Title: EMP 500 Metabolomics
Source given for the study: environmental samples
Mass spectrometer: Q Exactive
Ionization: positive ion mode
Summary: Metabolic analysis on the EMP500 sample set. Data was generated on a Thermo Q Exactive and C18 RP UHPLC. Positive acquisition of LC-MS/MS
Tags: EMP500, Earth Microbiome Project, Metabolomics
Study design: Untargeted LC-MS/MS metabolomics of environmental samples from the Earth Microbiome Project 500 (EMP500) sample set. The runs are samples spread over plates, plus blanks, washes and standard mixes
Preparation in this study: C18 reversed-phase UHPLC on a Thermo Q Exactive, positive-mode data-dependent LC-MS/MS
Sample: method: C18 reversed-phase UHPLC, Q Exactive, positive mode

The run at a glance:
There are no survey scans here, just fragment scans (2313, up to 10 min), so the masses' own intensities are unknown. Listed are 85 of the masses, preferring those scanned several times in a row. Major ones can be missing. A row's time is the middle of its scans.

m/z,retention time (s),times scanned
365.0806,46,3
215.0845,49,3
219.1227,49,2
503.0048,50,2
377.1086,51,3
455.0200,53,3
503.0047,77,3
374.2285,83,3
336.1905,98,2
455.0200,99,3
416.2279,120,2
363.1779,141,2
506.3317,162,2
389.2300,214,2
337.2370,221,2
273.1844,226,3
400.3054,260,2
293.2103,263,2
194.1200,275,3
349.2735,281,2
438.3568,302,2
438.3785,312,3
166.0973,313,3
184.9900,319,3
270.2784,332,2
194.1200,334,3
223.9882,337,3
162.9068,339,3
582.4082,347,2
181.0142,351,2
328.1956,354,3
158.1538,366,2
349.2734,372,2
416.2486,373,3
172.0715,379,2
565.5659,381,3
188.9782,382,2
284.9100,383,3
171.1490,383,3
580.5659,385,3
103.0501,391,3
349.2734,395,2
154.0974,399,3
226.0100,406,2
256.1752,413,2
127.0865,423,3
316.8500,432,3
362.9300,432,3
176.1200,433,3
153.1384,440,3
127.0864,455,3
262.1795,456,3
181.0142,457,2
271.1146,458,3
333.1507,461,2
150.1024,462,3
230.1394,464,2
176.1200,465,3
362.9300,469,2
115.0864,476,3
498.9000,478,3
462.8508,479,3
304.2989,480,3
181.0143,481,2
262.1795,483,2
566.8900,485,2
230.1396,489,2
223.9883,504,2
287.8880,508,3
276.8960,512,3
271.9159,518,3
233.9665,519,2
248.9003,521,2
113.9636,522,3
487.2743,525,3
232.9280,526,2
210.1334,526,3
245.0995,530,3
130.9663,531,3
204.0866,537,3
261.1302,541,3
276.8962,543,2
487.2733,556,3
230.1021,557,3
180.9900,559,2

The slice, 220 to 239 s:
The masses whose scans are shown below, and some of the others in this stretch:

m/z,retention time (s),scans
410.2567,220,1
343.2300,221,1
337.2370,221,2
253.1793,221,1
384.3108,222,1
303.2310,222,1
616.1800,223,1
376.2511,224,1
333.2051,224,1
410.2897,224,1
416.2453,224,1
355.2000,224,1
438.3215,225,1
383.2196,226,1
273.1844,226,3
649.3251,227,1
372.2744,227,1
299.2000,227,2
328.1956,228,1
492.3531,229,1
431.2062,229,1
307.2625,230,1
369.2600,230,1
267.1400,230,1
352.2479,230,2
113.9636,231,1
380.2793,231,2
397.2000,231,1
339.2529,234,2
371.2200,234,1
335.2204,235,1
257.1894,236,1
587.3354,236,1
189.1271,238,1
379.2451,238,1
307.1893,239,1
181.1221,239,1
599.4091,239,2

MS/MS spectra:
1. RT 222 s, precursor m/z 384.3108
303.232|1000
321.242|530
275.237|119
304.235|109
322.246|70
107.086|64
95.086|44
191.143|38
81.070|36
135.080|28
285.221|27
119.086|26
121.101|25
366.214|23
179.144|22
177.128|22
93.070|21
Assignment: Tentative composition C22H42NO4+.
Peak formulas, by exact mass: 321.242 = C20H33O3+; 303.232 = C20H31O2+; 275.237 = C19H31O+; 107.086 = C8H11+; 95.086 = C7H11+

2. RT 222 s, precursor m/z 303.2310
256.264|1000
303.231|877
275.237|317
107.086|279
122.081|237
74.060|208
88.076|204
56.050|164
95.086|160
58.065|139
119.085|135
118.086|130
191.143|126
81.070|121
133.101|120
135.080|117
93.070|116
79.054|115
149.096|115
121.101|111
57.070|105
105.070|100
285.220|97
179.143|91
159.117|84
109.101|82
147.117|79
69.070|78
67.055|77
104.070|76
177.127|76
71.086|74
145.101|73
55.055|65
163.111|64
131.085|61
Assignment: Tentative composition C20H31O2+.

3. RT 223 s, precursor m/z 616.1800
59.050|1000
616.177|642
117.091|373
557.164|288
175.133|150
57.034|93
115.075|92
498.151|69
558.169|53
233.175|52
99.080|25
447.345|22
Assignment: By mass alone: 117.091 C6H13O2+, 115.075 C6H11O2+, 59.050 C3H7O+, 57.034 C3H5O+.

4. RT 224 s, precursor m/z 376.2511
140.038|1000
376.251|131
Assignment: Likely 2-[[(Z)-hexadec-9-enoyl]-methylamino]ethanesulfonic acid, CCCCCCC=CCCCCCCCC(=O)N(C)CCS(=O)(=O)O or a close isomer (C19H37NO4S, [M+H]+).
Peak formulas, by exact mass: 376.251 = precursor; 140.038 = C3H10NO3S+

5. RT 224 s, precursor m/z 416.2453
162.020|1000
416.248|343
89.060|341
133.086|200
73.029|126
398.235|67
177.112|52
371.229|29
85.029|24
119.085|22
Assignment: By mass alone: 133.086 C6H13O3+, 89.060 C4H9O2+, 73.029 C3H5O2+. Commonly read as 133.086 (polyethylene glycol unit), 89.060 (polyethylene glycol unit), though other structures fit.

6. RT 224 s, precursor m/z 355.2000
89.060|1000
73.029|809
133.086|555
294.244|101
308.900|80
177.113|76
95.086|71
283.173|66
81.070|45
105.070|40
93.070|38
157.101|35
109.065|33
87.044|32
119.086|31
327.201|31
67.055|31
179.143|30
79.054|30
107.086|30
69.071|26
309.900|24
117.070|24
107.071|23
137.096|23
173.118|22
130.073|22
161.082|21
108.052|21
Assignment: By mass alone: 133.086 C6H13O3+, 95.086 C7H11+, 89.060 C4H9O2+, 73.029 C3H5O2+. Commonly read as 133.086 (polyethylene glycol unit), 89.060 (polyethylene glycol unit), though other structures fit.

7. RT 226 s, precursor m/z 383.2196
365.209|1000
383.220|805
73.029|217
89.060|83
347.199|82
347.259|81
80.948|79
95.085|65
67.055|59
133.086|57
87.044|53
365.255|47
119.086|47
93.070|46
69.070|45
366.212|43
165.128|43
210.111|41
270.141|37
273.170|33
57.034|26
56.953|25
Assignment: [M+Na]+ of C22H32O4; best candidate, uncertain: Iloprost, CC#CCC(C)C(O)C=CC1C(O)CC2CC(=CCCCC(=O)O)CC21.
Candidates for C22H32O4 [M+Na]+, with the chance of each: Iloprost, CC#CCC(C)C(O)C=CC1C(O)CC2CC(=CCCCC(=O)O)CC21 0.62; O=C(O)CCCC=C1CC2CC(O)C(C#CC(O)C3CCCCC3)C2C1 0.11; CC#CCC(C)CC=C(O)C1C(O)CC2C=C(CCCCC(=O)O)CC21 0.04; O=C(O)CCCC=C1CC2C1CCC(O)C2C#CCC1(O)CCCCC1 0.04; other 0.19
Peak formulas, by exact mass: 383.220 = precursor; 365.209 = C22H30NaO3+ loss of H2O; 165.128 = C11H17O+; 119.086 = C9H11+; 95.085 = C7H11+; 93.070 = C7H9+; 87.044 = C4H7O2+; 73.029 = C3H5O2+; 69.070 = C5H9+; 67.055 = C5H7+

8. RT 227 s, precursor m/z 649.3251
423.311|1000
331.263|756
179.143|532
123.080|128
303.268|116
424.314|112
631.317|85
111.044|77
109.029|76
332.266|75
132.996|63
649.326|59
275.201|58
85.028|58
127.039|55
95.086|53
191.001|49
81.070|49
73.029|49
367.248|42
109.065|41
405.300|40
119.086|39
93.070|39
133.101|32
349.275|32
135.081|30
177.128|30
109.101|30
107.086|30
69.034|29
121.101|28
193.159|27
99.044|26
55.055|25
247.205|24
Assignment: By mass alone: 127.039 C6H7O3+, 123.080 C8H11O+, 111.044 C6H7O2+, 109.029 C6H5O2+, 95.086 C7H11+, 85.028 C4H5O2+.

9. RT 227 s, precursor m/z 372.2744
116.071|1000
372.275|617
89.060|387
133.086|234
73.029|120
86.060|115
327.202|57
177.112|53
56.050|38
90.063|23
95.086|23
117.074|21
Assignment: Tentative composition C20H38NO5+.
Peak formulas, by exact mass: 372.275 = precursor; 116.071 = C5H10NO2+; 86.060 = C4H8NO+; 73.029 = C3H5O2+

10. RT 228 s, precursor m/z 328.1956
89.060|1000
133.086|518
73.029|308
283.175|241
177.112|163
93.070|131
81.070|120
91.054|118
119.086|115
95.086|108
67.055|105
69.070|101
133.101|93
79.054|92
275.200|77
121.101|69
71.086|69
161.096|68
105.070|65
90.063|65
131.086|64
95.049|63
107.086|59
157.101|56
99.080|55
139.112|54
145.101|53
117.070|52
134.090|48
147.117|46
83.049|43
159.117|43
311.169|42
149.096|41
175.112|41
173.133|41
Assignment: [M+NH4]+ of C13H26O8; best candidate, uncertain: O=COCCOCCOCCOCCOCCOCCO. Class: Carboxylic acids and derivatives. A better scan would help confirm this.
Candidates for C13H26O8 [M+NH4]+, with the chance of each: O=COCCOCCOCCOCCOCCOCCO 0.69; other 0.31
Peak formulas, by exact mass: 311.169 = C13H27O8+ loss of NH3; 283.175 = C12H27O7+ loss of CH3NO; 177.112 = C8H17O4+; 175.112 = C12H15O+; 161.096 = C11H13O+; 159.117 = C12H15+; 157.101 = C12H13+; 149.096 = C10H13O+; 147.117 = C11H15+; 145.101 = C11H13+; 139.112 = C9H15O+; 133.101 = C10H13+; 133.086 = C6H13O3+; 131.086 = C10H11+; 121.101 = C9H13+; 119.086 = C9H11+; 117.070 = C9H9+; 107.086 = C8H11+; 105.070 = C8H9+; 99.080 = C6H11O+; 95.086 = C7H11+; 95.049 = C6H7O+; 93.070 = C7H9+; 91.054 = C7H7+; 89.060 = C4H9O2+; 83.049 = C5H7O+; 81.070 = C6H9+; 79.054 = C6H7+; 73.029 = C3H5O2+; 71.086 = C5H11+; 69.070 = C5H9+; 67.055 = C5H7+

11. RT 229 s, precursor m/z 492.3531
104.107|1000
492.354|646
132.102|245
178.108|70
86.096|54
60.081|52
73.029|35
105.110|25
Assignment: Tentative composition C25H50NO8+.
Peak formulas, by exact mass: 492.354 = precursor; 178.108 = C7H16NO4+; 132.102 = C6H14NO2+; 104.107 = C5H14NO+; 86.096 = C5H12N+; 60.081 = C3H10N+

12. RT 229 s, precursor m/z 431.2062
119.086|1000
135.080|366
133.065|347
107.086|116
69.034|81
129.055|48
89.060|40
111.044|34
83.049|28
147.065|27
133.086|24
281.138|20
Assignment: Tentative composition C24H31O7+.
Peak formulas, by exact mass: 135.080 = C9H11O+; 133.065 = C9H9O+; 129.055 = C6H9O3+; 119.086 = C9H11+; 107.086 = C8H11+; 69.034 = C4H5O+

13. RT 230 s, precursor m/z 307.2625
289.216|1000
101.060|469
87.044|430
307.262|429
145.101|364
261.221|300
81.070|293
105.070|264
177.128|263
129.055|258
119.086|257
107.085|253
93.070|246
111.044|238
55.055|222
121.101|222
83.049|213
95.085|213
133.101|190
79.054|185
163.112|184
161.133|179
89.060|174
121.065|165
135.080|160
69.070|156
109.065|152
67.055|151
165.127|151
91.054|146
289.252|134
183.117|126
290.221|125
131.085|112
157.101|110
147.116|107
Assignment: C20H35O2+; most likely C20H34O2 as [M+H]+. No structure assigned.
Candidates for C20H34O2 [M+H]+, with the chance of each: 2,16-Kauranediol, CC1(C)CC(O)CC2(C)C1CCC13CC(CCC12)C(C)(O)C3 0.07; CC1(O)CC23CCC4C(C)(CO)CCCC4(C)C2CCC1C3 0.04; Plaunotol, CC(C)=CCCC(C)=CCCC(=CCCC(C)=CCO)CO 0.03; other 0.86
Peak formulas, by exact mass: 307.262 = precursor; 289.252 = C20H33O+ loss of H2O; 261.221 = C18H29O+ loss of C2H6O; 177.128 = C12H17O+; 165.127 = C11H17O+; 163.112 = C11H15O+; 161.133 = C12H17+; 157.101 = C12H13+; 147.116 = C11H15+; 145.101 = C11H13+; 135.080 = C9H11O+; 133.101 = C10H13+; 131.085 = C10H11+; 121.101 = C9H13+; 121.065 = C8H9O+; 119.086 = C9H11+; 111.044 = C6H7O2+; 109.065 = C7H9O+; 107.085 = C8H11+; 105.070 = C8H9+; 101.060 = C5H9O2+; 95.085 = C7H11+; 93.070 = C7H9+; 91.054 = C7H7+; 87.044 = C4H7O2+; 83.049 = C5H7O+; 81.070 = C6H9+; 79.054 = C6H7+; 69.070 = C5H9+; 67.055 = C5H7+; 55.055 = C4H7+

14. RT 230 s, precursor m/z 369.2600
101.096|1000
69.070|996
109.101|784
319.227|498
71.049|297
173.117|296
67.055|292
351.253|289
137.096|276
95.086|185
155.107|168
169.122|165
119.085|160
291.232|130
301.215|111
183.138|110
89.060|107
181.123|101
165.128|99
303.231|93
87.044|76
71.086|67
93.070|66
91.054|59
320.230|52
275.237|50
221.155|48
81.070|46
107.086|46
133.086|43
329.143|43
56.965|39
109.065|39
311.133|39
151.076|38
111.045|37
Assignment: Ranked ion formulas (unconfirmed): C19H38NaO5+, score 0.11. By mass alone: 173.117 C9H17O3+, 169.122 C10H17O2+, 165.128 C11H17O+, 155.107 C9H15O2+, 137.096 C9H13O+, 119.085 C9H11+, 109.101 C8H13+, 101.096 C6H13O+, 95.086 C7H11+, 93.070 C7H9+, 91.054 C7H7+, 89.060 C4H9O2+, 87.044 C4H7O2+, 71.086 C5H11+, 71.049 C4H7O+, 69.070 C5H9+, 67.055 C5H7+.

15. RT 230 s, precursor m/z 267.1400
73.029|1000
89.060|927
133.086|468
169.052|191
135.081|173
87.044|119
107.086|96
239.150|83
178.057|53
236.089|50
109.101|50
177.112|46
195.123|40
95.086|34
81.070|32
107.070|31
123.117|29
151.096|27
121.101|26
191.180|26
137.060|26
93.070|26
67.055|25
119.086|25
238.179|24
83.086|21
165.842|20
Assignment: By mass alone: 135.081 C9H11O+, 107.086 C8H11+, 89.060 C4H9O2+, 87.044 C4H7O2+, 73.029 C3H5O2+. Commonly read as 89.060 (polyethylene glycol unit), though other structures fit.

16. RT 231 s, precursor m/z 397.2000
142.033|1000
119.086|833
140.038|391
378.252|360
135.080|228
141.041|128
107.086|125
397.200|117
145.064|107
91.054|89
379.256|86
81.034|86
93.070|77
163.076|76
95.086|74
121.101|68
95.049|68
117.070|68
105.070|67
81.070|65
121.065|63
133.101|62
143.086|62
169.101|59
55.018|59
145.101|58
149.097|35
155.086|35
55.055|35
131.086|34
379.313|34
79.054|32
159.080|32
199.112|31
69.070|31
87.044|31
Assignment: Tentative composition C24H29O5+. Some main peaks are unassigned, so the spectrum may be mixed.

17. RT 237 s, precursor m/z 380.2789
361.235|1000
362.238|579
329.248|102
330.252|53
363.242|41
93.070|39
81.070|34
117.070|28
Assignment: Tentative composition C22H38NO4+. Some main peaks are unassigned, so the spectrum may be mixed.

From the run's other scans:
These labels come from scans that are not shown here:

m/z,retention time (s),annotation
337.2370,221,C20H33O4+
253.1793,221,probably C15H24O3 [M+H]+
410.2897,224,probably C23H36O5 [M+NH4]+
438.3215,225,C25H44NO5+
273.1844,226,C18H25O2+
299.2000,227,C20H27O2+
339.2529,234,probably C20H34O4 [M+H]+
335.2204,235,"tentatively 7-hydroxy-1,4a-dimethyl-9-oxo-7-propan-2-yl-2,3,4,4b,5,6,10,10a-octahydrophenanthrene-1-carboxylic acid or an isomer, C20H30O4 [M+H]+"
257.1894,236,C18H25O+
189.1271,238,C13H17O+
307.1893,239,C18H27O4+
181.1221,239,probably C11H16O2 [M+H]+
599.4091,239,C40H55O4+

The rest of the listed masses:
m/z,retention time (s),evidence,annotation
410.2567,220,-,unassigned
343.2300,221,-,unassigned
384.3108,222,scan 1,tentatively C22H42NO4+
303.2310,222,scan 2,tentatively C20H31O2+
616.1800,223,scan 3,unassigned
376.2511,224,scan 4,"likely 2-[[(Z)-hexadec-9-enoyl]-methylamino]ethanesulfonic acid or an isomer, C19H37NO4S [M+H]+, usually a lab contaminant"
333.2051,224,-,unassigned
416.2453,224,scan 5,unassigned
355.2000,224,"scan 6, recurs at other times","unassigned (perhaps background, or a peak's tail)"
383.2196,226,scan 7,"tentatively Iloprost, C22H32O4 [M+Na]+"
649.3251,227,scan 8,unassigned
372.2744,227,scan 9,tentatively C20H38NO5+
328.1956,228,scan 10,"tentatively O=COCCOCCOCCOCCOCCOCCO, C13H26O8 [M+NH4]+, usually a lab contaminant"
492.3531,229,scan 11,tentatively C25H50NO8+
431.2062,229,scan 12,tentatively C24H31O7+
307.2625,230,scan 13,probably C20H34O2 [M+H]+
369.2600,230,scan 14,unassigned
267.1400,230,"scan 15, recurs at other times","unassigned (perhaps background, or a peak's tail)"
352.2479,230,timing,probably [M+NH4]+ of the molecule that gives 335.2204 (C20H30O4)
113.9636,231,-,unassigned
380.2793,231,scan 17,tentatively C22H38NO4+ (the spectrum may be mixed)
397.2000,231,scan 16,tentatively C24H29O5+ (the spectrum may be mixed)
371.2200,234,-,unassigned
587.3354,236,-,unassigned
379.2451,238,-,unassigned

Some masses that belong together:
- At 235 s, 2 masses probably come from one molecule, tentatively 7-hydroxy-1,4a-dimethyl-9-oxo-7-propan-2-yl-2,3,4,4b,5,6,10,10a-octahydrophenanthrene-1-carboxylic acid or an isomer (C20H30O4): 335.2204 [M+H]+ and 352.2479 [M+NH4]+.